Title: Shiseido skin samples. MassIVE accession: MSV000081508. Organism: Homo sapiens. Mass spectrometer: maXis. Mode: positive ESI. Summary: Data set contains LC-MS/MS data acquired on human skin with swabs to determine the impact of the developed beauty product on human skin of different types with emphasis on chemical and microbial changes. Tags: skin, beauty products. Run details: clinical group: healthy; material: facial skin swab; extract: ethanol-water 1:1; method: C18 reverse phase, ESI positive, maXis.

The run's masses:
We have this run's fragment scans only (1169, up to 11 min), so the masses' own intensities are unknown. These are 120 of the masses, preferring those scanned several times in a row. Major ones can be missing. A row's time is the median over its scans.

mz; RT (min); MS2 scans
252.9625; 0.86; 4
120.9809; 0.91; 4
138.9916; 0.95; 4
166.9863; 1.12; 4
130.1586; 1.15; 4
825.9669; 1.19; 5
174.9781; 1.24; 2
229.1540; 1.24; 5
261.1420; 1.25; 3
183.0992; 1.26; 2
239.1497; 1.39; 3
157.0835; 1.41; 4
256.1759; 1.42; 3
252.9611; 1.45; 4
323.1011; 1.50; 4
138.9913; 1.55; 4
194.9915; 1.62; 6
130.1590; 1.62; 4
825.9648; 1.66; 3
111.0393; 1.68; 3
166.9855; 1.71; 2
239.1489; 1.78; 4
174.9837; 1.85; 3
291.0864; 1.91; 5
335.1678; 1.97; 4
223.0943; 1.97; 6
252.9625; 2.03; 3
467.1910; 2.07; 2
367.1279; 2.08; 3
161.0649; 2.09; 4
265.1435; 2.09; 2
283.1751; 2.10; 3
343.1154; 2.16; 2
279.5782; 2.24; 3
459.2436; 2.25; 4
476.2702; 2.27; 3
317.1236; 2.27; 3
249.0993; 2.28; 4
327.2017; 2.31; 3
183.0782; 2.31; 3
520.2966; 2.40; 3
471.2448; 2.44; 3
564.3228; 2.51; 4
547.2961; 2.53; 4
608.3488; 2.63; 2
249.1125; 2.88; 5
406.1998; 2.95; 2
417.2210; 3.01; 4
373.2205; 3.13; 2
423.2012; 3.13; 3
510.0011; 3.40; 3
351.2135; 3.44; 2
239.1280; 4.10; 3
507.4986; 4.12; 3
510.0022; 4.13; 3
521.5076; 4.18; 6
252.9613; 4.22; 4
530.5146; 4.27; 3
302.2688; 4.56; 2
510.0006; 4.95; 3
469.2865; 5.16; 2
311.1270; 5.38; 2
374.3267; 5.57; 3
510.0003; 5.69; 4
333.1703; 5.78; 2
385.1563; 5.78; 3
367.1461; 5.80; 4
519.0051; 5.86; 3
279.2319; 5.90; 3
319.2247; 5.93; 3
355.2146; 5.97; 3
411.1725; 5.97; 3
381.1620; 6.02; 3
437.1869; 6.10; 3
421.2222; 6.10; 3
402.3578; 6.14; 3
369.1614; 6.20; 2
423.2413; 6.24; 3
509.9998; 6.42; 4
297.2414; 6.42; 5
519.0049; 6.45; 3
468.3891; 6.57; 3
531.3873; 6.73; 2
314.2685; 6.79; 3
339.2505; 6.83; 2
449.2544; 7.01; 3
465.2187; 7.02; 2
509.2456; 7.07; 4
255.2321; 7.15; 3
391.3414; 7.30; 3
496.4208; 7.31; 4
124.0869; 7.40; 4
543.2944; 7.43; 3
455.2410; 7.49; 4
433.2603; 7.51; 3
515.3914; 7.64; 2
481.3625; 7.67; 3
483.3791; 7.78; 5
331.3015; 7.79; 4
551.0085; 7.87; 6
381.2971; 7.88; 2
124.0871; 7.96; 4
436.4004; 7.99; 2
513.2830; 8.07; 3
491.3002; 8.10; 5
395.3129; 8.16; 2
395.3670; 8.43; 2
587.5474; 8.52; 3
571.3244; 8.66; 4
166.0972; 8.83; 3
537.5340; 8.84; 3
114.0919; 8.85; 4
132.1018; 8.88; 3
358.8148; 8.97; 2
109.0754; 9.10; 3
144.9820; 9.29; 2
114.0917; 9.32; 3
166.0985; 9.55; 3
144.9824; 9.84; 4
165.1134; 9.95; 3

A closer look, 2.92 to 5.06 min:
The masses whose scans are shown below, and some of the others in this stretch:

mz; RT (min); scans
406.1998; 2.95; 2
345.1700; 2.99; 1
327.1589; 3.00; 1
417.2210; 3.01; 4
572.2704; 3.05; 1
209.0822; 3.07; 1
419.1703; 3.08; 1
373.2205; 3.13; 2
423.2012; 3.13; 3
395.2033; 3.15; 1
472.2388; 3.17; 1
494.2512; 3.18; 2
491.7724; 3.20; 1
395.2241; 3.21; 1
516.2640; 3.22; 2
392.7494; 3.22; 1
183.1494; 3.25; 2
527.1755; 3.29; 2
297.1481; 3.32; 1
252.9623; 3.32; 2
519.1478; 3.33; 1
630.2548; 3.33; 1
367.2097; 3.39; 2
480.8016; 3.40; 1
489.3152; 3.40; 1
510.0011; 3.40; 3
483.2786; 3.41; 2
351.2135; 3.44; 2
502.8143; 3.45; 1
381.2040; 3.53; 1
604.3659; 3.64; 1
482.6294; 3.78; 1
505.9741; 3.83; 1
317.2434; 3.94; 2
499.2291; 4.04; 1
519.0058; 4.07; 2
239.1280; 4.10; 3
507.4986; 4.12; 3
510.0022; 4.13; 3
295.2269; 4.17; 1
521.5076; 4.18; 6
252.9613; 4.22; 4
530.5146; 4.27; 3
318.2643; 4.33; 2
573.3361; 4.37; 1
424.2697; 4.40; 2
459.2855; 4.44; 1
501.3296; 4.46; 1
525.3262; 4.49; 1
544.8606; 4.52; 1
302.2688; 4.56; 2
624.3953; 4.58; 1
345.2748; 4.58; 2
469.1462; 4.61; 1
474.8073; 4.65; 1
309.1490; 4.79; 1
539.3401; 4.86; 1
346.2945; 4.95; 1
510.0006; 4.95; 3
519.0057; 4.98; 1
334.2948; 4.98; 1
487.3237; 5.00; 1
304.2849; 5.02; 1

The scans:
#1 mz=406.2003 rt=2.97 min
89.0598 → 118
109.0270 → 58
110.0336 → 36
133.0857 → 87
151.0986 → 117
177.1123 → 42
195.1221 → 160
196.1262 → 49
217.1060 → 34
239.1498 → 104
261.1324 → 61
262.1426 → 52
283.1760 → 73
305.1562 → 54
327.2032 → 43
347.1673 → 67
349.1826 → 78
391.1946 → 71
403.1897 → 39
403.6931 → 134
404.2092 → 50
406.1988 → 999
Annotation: By mass alone: 89.0598 C4H9O2+. Commonly read as 89.0598 (polyethylene glycol unit), though other structures fit. No formula scored well. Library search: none.

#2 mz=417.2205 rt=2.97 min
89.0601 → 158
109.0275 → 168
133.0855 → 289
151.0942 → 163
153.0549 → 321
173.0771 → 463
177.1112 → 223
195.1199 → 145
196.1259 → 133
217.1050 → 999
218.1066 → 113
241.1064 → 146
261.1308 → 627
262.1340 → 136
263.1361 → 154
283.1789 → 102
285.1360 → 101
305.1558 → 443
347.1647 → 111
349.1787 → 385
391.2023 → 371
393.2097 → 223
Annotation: By mass alone: 89.0601 C4H9O2+. Commonly read as 89.0601 (polyethylene glycol unit), though other structures fit. No formula scored well. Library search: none.

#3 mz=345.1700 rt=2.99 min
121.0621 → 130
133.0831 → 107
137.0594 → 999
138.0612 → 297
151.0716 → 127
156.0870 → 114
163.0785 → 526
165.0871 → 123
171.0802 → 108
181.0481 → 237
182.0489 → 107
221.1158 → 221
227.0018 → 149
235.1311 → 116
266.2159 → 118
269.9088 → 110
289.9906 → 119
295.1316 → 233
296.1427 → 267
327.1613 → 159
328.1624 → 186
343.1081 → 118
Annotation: Ion formula C20H25O5+; adduct and structure open. Some main peaks are unassigned, so the spectrum may be mixed.

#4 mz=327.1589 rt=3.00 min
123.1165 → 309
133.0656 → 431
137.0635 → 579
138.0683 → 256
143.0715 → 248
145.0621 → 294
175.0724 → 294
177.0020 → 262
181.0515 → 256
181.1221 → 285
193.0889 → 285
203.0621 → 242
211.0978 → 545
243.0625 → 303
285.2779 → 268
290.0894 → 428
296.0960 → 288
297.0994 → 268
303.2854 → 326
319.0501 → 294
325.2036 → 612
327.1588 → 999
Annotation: Best ion formula, uncertain: C20H23O4+. This ion alone may not settle the call. Some main peaks are unassigned, so the spectrum may be mixed.

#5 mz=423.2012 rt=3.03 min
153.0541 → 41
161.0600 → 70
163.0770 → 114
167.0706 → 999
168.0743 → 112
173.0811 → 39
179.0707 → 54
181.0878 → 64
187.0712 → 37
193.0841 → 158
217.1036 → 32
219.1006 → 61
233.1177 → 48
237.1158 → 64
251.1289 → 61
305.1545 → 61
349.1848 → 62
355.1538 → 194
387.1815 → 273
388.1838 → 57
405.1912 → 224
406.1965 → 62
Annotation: [M+H]+ of C22H30O8; best candidate, uncertain: 5,5'-Dimethoxysecoisolariciresinol, COc1cc(CC(CO)C(CO)Cc2cc(OC)c(O)c(OC)c2)cc(OC)c1O. (p = 0.56).
Structure candidates for C22H30O8 [M+H]+, most likely first: 5,5'-Dimethoxysecoisolariciresinol, COc1cc(CC(CO)C(CO)Cc2cc(OC)c(O)c(OC)c2)cc(OC)c1O, p=0.56; other, p=0.44
Peak assignments: m/z 153.0541 C8H9O3+; m/z 161.0600 C10H9O2+; m/z 163.0770 C10H11O2+; m/z 167.0706 C9H11O3+; m/z 179.0707 C10H11O3+; m/z 181.0878 C10H13O3+; m/z 193.0841 C11H13O3+; m/z 219.1006 C13H15O3+; m/z 233.1177 C14H17O3+ (C8H14O5 lost); m/z 251.1289 C14H19O4+ (C8H12O4 lost); m/z 305.1545 C21H21O2+; m/z 355.1538 C21H23O5+; m/z 387.1815 C22H27O6+ (2 H2O lost); m/z 405.1912 C22H29O7+ (H2O lost)

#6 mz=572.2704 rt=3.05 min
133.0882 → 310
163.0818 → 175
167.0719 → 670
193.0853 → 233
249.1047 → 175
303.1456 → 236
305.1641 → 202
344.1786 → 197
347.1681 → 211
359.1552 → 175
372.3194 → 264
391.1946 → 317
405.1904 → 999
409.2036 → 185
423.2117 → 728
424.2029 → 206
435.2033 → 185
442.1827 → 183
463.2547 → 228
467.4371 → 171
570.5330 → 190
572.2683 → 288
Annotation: Best ion formula, uncertain: C27H42NO12+. (p = 0.58).
Peak assignments: m/z 167.0719 C9H11O3+; m/z 193.0853 C11H13O3+; m/z 303.1456 C14H23O7+; m/z 347.1681 C16H27O8+; m/z 359.1552 C13H27O11+; m/z 405.1904 C22H29O7+ (C5H13NO5 lost); m/z 435.2033 C23H31O8+ (C4H11NO4 lost); m/z 463.2547 C22H39O10+ (C5H3NO2 lost); m/z 572.2683 precursor

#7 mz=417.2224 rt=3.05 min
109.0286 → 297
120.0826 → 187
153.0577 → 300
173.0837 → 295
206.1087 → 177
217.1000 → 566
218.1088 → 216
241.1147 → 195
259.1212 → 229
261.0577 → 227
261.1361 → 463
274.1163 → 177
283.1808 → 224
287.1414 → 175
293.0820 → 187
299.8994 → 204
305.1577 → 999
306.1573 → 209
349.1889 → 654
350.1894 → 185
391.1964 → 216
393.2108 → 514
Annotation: No formula scored well. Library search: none.

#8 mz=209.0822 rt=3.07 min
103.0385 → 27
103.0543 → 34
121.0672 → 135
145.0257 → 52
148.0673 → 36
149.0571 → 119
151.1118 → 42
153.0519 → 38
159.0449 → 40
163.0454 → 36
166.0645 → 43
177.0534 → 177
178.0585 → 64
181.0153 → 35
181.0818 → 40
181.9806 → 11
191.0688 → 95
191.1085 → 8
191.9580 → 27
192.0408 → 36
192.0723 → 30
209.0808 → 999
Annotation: Ion formula C11H13O4+; adduct and structure open. A better scan would help confirm this.

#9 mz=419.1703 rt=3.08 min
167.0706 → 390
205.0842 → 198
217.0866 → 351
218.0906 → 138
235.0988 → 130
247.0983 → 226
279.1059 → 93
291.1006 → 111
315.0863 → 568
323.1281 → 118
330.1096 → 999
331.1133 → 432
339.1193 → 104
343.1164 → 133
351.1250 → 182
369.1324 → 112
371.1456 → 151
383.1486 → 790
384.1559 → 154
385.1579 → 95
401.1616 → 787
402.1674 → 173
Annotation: [M+H]+ of C22H26O8; best candidate, uncertain: syringaresinol, COc1cc(C2OCC3C(c4cc(OC)c(O)c(OC)c4)OCC23)cc(OC)c1O. (p = 0.64).
Structure candidates for C22H26O8 [M+H]+, most likely first: syringaresinol, COc1cc(C2OCC3C(c4cc(OC)c(O)c(OC)c4)OCC23)cc(OC)c1O, p=0.64; other, p=0.36
Peak assignments: m/z 167.0706 C9H11O3+; m/z 205.0842 C12H13O3+; m/z 217.0866 C13H13O3+; m/z 235.0988 C13H15O4+ (C9H12O4 lost); m/z 247.0983 C14H15O4+ (C8H12O4 lost); m/z 279.1059 C11H19O8+ (C11H8 lost); m/z 291.1006 C19H15O3+; m/z 315.0863 C17H15O6+ (C5H12O2 lost); m/z 323.1281 C20H19O4+; m/z 339.1193 C20H19O5+; m/z 343.1164 C19H19O6+ (C3H8O2 lost); m/z 351.1250 C21H19O5+; m/z 369.1324 C21H21O6+; m/z 371.1456 C21H23O6+ (CH4O2 lost); m/z 383.1486 C22H23O6+ (2 H2O lost); m/z 401.1616 C22H25O7+ (H2O lost)

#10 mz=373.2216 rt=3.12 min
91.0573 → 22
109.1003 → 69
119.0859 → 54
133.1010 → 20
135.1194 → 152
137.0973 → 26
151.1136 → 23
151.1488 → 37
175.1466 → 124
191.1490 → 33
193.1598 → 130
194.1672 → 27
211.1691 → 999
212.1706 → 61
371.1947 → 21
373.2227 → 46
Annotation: Tentatively CC1=C(CCC(C)OC2OC(CO)C(O)C(O)C2O)C(C)(C)CC(=O)C1 or a related isomer (C19H32O7, [M+H]+). (p = 0.54).
Peak assignments: m/z 109.1003 C8H13+; m/z 119.0859 C9H11+; m/z 175.1466 C13H19+ (C6H14O7 lost); m/z 193.1598 C13H21O+ (C6H12O6 lost); m/z 211.1691 C13H23O2+ (C6H10O5 lost); m/z 373.2227 precursor

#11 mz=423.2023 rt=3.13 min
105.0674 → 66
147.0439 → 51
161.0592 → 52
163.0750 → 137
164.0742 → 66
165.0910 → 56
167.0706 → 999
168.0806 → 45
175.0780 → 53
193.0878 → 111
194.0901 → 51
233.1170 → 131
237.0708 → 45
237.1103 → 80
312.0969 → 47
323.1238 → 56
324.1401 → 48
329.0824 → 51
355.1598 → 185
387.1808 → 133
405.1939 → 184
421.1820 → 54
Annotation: Ion C22H31O8+, likely [M+H]+ of C22H30O8; structure open. (p = 0.71).
Structure candidates for C22H30O8 [M+H]+, most likely first: 5,5'-Dimethoxysecoisolariciresinol, COc1cc(CC(CO)C(CO)Cc2cc(OC)c(O)c(OC)c2)cc(OC)c1O, p=0.38; other, p=0.62
Peak assignments: m/z 147.0439 C9H7O2+; m/z 161.0592 C10H9O2+; m/z 163.0750 C10H11O2+; m/z 165.0910 C10H13O2+; m/z 167.0706 C9H11O3+; m/z 193.0878 C11H13O3+; m/z 233.1170 C14H17O3+ (C8H14O5 lost); m/z 237.1103 C13H17O4+ (C9H14O4 lost); m/z 387.1808 C22H27O6+ (2 H2O lost); m/z 405.1939 C22H29O7+ (H2O lost)

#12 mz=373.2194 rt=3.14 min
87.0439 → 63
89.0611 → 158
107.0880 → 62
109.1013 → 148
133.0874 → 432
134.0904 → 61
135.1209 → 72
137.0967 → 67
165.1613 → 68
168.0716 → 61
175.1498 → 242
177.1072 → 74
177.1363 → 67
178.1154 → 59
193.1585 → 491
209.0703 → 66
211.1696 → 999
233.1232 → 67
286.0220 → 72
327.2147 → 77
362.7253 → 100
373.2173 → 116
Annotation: Ion C19H33O7+, likely [M+H]+ of C19H32O7; structure open. (p = 0.80).
Peak assignments: m/z 87.0439 C4H7O2+; m/z 89.0611 C4H9O2+; m/z 109.1013 C8H13+; m/z 133.0874 C6H13O3+; m/z 137.0967 C9H13O+; m/z 175.1498 C13H19+ (C6H14O7 lost); m/z 193.1585 C13H21O+ (C6H12O6 lost); m/z 211.1696 C13H23O2+ (C6H10O5 lost); m/z 327.2147 C18H31O5+ (CH2O2 lost)

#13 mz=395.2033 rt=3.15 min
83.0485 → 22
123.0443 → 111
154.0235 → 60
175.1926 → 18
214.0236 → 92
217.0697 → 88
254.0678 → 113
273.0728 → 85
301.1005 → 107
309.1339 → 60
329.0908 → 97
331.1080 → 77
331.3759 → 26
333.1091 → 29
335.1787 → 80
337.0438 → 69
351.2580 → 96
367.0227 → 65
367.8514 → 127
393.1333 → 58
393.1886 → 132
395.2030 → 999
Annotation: Comes out with scan 10, and together they fit one molecule, C19H32O7, as [M+H]+ there and [M+Na]+ here. That would make the ion C19H32NaO7+.

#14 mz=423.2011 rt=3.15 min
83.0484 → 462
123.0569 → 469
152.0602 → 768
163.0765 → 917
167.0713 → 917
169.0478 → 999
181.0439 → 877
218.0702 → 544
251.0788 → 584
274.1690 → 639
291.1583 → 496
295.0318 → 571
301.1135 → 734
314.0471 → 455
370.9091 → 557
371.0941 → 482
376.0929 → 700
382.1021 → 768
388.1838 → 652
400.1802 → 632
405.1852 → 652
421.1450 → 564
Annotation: Ion formula C22H31O8+; adduct and structure open. A better scan would help confirm this. Some main peaks are unassigned, so the spectrum may be mixed.

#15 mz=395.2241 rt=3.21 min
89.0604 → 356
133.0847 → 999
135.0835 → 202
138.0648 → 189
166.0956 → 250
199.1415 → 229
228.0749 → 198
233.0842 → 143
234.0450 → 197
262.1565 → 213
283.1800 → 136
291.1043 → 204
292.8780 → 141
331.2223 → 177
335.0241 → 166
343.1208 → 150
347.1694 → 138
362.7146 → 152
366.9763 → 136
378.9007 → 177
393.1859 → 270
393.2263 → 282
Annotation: Tentatively Quisinostat, Cn1cc(CNCC2CCN(c3ncc(C(=O)NO)cn3)CC2)c2ccccc21 or a related isomer (C21H26N6O2, [M+H]+). A better scan would help confirm this. (p = 0.68).
Structure candidates for C21H26N6O2 [M+H]+, most likely first: Quisinostat, Cn1cc(CNCC2CCN(c3ncc(C(=O)NO)cn3)CC2)c2ccccc21, p=0.35; other, p=0.65
Peak assignments: m/z 228.0749 C12H10N3O2+ (C9H17N3 lost); m/z 233.0842 C14H9N4+ (C7H18N2O2 lost); m/z 283.1800 C18H23N2O+ (C3H4N4O lost)

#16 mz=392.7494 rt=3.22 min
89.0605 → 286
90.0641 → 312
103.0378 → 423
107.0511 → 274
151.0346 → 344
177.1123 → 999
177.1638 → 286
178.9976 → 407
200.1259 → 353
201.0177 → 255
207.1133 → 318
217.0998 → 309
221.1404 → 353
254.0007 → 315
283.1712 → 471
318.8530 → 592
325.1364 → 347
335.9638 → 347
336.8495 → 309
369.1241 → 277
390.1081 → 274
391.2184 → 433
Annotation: By mass alone: 103.0378 C4H7O3+, 89.0605 C4H9O2+. Commonly read as 89.0605 (polyethylene glycol unit), though other structures fit. No formula scored well. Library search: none.

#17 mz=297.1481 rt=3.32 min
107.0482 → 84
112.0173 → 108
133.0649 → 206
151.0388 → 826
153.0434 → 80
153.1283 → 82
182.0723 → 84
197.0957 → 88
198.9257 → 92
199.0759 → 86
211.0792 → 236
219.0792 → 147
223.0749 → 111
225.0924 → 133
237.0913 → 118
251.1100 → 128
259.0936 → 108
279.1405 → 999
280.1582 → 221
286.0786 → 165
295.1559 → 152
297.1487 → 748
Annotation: Best ion formula, uncertain: C19H21O3+. (p = 0.84).
Peak assignments: m/z 107.0482 C7H7O+ (C12H14O2 lost); m/z 133.0649 C9H9O+ (C10H12O2 lost); m/z 151.0388 C8H7O3+ (C11H14 lost); m/z 197.0957 C14H13O+ (C5H8O2 lost); m/z 199.0759 C13H11O2+ (C6H10O lost); m/z 219.0792 C16H11O+; m/z 223.0749 C15H11O2+ (C4H10O lost); m/z 225.0924 C15H13O2+ (C4H8O lost); m/z 237.0913 C16H13O2+ (C3H8O lost); m/z 279.1405 C19H19O2+ (H2O lost); m/z 297.1487 precursor

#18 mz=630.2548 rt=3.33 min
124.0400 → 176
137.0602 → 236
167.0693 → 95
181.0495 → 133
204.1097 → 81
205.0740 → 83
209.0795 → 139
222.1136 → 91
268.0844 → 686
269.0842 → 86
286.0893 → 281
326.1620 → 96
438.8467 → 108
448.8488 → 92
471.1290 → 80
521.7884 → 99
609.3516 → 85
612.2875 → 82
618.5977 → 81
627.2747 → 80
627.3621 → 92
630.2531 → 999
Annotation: Candidate ion formulas, none certain: C32H40NO12+ 0.12. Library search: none.

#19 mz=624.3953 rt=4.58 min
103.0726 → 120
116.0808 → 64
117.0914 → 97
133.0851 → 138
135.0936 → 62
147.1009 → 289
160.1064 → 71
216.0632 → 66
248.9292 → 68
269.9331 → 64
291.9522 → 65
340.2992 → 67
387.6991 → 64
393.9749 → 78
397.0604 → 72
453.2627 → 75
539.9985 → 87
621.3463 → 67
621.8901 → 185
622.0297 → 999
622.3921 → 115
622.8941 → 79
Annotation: By mass alone: 160.1064 C6H14N3O2+. No formula scored well. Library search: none.

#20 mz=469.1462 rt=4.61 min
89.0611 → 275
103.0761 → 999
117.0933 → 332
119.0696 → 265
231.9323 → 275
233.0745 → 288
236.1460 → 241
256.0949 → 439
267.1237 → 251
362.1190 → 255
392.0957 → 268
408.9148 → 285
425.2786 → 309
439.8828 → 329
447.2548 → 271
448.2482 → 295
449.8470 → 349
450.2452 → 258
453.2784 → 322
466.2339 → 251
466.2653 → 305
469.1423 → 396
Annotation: By mass alone: 119.0696 C5H11O3+, 89.0611 C4H9O2+. Commonly read as 89.0611 (polyethylene glycol unit), though other structures fit. No formula scored well. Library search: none.

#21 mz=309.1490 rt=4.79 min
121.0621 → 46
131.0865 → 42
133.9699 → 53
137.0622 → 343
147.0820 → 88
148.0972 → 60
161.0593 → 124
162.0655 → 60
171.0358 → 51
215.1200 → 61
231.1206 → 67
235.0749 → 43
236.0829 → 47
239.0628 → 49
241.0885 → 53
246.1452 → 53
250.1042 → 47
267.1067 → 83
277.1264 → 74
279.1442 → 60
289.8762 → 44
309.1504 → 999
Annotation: Best ion formula, uncertain: C20H21O3+.

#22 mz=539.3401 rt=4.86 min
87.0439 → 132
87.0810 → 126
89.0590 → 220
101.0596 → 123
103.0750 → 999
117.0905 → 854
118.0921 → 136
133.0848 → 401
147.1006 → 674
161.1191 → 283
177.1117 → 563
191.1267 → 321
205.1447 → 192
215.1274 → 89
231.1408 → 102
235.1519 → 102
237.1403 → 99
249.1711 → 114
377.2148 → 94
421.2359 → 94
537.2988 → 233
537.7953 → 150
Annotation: By mass alone: 89.0590 C4H9O2+, 87.0439 C4H7O2+. Commonly read as 89.0590 (polyethylene glycol unit), though other structures fit. Candidate ion formulas, none certain: C30H51O6S+ 0.20. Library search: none.

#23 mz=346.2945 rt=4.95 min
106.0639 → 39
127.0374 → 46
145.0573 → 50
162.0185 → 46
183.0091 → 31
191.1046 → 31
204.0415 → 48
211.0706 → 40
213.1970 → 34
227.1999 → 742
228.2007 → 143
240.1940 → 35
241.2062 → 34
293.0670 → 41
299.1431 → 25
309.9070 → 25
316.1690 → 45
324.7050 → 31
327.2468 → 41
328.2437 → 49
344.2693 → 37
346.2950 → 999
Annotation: Ion formula C19H40NO4+; adduct and structure open. A better scan would help confirm this. (p = 0.91).
Peak assignments: m/z 106.0639 C7H8N+; m/z 127.0374 C6H7O3+; m/z 227.1999 C14H27O2+ (C5H13NO2 lost); m/z 346.2950 precursor

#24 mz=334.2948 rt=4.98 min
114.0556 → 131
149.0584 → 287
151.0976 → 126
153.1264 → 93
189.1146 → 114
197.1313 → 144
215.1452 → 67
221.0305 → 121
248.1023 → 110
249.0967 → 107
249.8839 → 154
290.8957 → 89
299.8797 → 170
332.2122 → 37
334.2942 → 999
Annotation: Best ion formula, uncertain: C18H40NO4+. A better scan would help confirm this.

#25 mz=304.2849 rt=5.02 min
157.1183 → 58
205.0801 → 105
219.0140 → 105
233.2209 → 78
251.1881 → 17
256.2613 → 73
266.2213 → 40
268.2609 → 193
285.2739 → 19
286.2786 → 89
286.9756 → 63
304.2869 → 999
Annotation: Best ion formula, uncertain: C17H38NO3+.

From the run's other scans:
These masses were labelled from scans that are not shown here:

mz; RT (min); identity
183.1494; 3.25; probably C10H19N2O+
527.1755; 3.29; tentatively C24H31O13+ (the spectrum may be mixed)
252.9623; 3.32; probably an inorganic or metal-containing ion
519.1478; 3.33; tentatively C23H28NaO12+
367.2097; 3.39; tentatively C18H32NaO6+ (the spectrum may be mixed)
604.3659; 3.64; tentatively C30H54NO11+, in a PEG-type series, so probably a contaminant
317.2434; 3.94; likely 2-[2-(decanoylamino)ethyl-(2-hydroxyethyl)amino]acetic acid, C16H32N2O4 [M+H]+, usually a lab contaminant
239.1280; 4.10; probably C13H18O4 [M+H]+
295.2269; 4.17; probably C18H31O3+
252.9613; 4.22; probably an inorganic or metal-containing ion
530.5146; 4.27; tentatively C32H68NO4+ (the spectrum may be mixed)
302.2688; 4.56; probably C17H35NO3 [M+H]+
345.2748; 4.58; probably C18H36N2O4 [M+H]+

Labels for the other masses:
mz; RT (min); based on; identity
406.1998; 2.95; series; probably a PEG-type polymer or detergent, one of a series with steps of C2H4O
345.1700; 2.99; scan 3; probably C20H25O5+ (the spectrum may be mixed)
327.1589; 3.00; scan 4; tentatively C20H23O4+ (the spectrum may be mixed)
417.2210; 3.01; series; probably a PEG-type polymer or detergent, one of a series with steps of C2H4O
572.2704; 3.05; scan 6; tentatively C27H42NO12+
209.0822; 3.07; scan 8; probably C11H13O4+
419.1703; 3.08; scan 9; tentatively syringaresinol, C22H26O8 [M+H]+
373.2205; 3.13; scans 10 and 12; tentatively CC1=C(CCC(C)OC2OC(CO)C(O)C(O)C2O)C(C)(C)CC(=O)C1 or an isomer, C19H32O7 [M+H]+
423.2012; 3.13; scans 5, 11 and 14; tentatively 5,5'-Dimethoxysecoisolariciresinol, C22H30O8 [M+H]+
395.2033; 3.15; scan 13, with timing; probably [M+Na]+ of the molecule that gives 373.2205 (C19H32O7)
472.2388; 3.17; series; probably a PEG-type polymer or detergent, one of a series with steps of C2H4O
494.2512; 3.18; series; probably a PEG-type polymer or detergent, one of a series with steps of C2H4O
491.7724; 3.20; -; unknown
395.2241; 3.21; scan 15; tentatively Quisinostat or an isomer, C21H26N6O2 [M+H]+
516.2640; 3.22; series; probably a PEG-type polymer or detergent, one of a series with steps of C2H4O
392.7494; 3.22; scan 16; unknown
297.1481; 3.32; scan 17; tentatively C19H21O3+
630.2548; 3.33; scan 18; unknown
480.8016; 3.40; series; probably a PEG-type polymer or detergent, one of a series with steps of C2H4O
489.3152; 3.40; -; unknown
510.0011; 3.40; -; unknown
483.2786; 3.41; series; probably a PEG-type polymer or detergent, one of a series with steps of C2H4O
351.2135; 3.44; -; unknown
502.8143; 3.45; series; probably a PEG-type polymer or detergent, one of a series with steps of C2H4O
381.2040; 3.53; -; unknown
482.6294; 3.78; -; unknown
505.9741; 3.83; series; probably a PEG-type polymer or detergent, one of a series with steps of C2H4O
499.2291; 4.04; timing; probably [2M+Na]+ of the molecule that gives 239.1280 (C13H18O4)
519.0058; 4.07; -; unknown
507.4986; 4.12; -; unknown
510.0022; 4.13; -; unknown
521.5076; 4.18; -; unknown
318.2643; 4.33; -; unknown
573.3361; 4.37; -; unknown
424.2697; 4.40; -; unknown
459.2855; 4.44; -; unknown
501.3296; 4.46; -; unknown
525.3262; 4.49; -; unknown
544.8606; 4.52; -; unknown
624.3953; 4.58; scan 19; unknown
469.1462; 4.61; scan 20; unknown
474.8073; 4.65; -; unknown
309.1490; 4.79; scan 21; tentatively C20H21O3+
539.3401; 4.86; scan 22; unknown
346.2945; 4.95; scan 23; probably C19H40NO4+
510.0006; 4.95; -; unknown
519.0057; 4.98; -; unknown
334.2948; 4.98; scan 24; tentatively C18H40NO4+
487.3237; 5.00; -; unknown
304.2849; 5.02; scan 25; tentatively C17H38NO3+

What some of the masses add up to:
- At 3.13 min, 2 masses probably come from one molecule, tentatively CC1=C(CCC(C)OC2OC(CO)C(O)C(O)C2O)C(C)(C)CC(=O)C1 or an isomer (C19H32O7): 373.2205 [M+H]+ and 395.2033 [M+Na]+.
- At 4.10 min, 2 masses probably come from one molecule, C13H18O4: 239.1280 [M+H]+ and 499.2291 [2M+Na]+.